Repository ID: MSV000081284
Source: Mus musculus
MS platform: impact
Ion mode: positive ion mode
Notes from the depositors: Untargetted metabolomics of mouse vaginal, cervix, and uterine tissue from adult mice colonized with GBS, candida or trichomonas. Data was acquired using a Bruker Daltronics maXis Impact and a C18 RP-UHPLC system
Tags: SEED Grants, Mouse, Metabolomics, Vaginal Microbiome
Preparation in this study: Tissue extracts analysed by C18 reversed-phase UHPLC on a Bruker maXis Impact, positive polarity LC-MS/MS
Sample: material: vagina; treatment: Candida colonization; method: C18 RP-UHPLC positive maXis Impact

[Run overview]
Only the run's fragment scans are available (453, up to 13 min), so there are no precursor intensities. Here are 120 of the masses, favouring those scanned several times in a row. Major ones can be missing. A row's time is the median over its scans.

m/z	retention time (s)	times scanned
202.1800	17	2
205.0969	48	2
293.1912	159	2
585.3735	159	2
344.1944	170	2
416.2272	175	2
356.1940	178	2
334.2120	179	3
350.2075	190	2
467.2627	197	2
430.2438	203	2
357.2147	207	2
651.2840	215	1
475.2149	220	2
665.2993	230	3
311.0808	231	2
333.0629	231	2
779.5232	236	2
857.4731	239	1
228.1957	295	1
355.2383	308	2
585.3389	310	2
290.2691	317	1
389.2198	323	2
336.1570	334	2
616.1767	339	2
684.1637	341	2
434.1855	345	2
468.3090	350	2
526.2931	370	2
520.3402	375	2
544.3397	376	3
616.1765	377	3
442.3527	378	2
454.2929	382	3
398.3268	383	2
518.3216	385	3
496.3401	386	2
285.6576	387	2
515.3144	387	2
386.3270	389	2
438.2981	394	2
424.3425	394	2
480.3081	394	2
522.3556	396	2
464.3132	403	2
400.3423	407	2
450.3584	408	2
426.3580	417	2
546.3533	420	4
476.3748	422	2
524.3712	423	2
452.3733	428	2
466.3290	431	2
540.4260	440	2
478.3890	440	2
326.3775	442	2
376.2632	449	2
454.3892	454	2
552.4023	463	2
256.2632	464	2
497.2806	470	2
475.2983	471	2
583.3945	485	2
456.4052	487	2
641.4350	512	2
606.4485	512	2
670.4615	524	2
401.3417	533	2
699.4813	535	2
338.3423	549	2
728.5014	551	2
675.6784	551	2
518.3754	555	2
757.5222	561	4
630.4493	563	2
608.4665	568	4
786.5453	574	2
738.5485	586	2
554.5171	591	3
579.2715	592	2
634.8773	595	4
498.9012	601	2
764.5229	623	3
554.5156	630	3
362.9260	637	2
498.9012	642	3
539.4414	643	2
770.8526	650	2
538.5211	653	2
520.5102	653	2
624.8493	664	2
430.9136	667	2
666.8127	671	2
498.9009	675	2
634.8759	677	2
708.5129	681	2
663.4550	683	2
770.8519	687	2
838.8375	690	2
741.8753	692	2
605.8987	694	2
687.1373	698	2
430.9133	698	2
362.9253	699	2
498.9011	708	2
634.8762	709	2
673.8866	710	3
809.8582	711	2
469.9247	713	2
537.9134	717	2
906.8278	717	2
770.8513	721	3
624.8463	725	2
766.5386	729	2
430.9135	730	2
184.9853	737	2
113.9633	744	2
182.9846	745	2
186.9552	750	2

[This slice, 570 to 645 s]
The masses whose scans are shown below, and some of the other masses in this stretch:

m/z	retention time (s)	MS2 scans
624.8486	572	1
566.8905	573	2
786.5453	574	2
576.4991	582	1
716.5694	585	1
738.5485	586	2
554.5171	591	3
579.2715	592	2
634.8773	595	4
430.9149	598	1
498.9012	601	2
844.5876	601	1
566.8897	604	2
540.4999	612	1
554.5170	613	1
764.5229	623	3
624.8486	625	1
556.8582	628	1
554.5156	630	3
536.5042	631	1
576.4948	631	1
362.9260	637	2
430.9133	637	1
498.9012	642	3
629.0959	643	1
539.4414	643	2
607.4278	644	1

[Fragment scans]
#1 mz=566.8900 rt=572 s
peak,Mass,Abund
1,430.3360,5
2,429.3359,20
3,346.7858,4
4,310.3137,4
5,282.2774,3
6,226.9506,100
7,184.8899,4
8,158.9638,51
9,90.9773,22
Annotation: Likely salt cluster ion. Estimated probability 0.80.

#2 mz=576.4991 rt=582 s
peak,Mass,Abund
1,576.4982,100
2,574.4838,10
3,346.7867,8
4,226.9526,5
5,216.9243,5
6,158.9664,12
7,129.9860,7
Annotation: Best ion formula, uncertain: C34H67NNaO4+. This ion alone may not settle the call.

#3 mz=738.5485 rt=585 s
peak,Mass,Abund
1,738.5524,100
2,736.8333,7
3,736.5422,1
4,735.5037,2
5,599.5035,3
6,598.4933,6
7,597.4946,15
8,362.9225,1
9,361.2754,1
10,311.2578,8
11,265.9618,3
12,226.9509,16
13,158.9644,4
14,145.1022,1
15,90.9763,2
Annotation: The ion is C40H77NNaO9+. This ion alone may not settle the call.

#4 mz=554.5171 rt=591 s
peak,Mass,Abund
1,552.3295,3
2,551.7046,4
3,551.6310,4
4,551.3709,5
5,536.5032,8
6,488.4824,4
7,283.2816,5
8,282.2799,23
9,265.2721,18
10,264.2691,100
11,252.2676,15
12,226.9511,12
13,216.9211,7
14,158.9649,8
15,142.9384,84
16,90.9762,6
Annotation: A weak lead: Cer 34:1;O3, C34H67NO4, [M+H]+. Estimated probability 0.53.
Peak assignments: 252.2676 C17H34N+; 264.2691 C18H34N+; 282.2799 C18H36NO+; 536.5032 C34H66NO3+ loss of H2O

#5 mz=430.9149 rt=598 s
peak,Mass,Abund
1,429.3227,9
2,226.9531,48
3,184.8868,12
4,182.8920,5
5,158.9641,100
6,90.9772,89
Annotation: Likely salt cluster ion. Estimated probability 0.84.

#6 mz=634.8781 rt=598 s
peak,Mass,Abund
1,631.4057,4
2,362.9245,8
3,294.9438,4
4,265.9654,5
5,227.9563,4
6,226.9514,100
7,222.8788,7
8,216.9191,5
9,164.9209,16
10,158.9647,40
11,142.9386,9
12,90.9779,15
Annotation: Likely salt cluster ion. Estimated probability 0.80.

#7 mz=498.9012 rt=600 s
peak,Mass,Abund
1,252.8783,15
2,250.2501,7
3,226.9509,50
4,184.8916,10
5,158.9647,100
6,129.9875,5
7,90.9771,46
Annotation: Likely salt cluster ion. Estimated probability 0.96.

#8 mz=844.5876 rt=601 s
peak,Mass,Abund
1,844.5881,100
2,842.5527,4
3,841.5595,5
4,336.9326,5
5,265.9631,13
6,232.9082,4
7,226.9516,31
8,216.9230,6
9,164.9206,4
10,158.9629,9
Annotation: Best ion formula, uncertain: C49H83NO8P+. A better scan would help confirm this.

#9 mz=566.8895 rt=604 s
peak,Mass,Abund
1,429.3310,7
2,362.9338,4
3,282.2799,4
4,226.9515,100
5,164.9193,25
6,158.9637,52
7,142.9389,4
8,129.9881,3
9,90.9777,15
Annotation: Likely salt cluster ion. Estimated probability 0.80.

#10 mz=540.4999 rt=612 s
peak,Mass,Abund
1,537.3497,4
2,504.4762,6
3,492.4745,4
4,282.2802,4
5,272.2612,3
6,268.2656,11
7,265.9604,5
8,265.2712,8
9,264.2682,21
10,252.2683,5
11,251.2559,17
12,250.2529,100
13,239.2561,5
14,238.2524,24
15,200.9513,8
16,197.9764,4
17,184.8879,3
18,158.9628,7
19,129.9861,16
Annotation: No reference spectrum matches. Formula candidates: C33H66NO4+, score 0.69. Assuming C33H66NO4+: fragments: 504.4762 C33H62NO2+, 264.2682 C18H34N+, 252.2683 C17H34N+, 250.2529 C17H32N+, 238.2524 C16H32N+.

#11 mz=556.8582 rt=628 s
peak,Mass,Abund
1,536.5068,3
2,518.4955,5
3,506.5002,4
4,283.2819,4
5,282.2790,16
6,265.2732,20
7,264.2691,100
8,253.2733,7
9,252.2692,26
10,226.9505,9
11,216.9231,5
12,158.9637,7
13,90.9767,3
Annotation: Likely inorganic or metal-containing ion. A better scan would help confirm this. Estimated probability 0.75.

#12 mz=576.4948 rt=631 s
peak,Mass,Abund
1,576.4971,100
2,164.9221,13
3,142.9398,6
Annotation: The ion is C34H67NNaO4+. This ion alone may not settle the call.

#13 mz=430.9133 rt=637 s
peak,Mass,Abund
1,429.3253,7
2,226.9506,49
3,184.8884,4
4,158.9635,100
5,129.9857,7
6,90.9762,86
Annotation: Likely salt cluster ion. Estimated probability 0.84.

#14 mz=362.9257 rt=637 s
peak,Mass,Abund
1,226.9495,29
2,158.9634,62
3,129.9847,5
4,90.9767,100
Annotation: Likely salt cluster ion. Estimated probability 0.80.

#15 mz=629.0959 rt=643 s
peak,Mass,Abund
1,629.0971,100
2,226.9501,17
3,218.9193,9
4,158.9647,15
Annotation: Likely inorganic or metal-containing ion. Estimated probability 0.80.

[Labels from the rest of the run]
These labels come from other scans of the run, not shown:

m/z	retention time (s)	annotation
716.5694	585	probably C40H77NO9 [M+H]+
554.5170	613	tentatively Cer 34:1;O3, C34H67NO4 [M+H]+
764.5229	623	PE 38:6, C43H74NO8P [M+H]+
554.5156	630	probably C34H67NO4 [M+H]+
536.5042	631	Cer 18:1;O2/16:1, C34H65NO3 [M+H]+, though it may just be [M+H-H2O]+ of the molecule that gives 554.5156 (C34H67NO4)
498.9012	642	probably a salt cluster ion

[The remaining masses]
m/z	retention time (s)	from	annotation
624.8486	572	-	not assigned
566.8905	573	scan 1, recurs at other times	probably a salt cluster ion (perhaps background, or a peak's tail)
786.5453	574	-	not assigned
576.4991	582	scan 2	tentatively C34H67NNaO4+
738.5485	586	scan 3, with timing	probably [M+Na]+ of the molecule that gives 716.5694 (C40H77NO9)
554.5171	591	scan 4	tentatively Cer 34:1;O3, C34H67NO4 [M+H]+
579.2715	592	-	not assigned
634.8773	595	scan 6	probably a salt cluster ion
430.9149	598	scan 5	probably a salt cluster ion
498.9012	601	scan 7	probably a salt cluster ion
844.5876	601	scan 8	tentatively C49H83NO8P+
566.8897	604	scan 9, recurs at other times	probably a salt cluster ion (perhaps background, or a peak's tail)
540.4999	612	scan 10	not assigned
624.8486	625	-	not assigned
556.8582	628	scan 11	probably an inorganic or metal-containing ion
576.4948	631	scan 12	probably C34H67NNaO4+
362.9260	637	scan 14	probably a salt cluster ion
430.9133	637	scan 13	probably a salt cluster ion
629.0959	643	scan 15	probably an inorganic or metal-containing ion
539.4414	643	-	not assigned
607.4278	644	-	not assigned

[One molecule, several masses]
- At 585 s, 2 masses probably come from one molecule, C40H77NO9: 716.5694 [M+H]+ and 738.5485 [M+Na]+.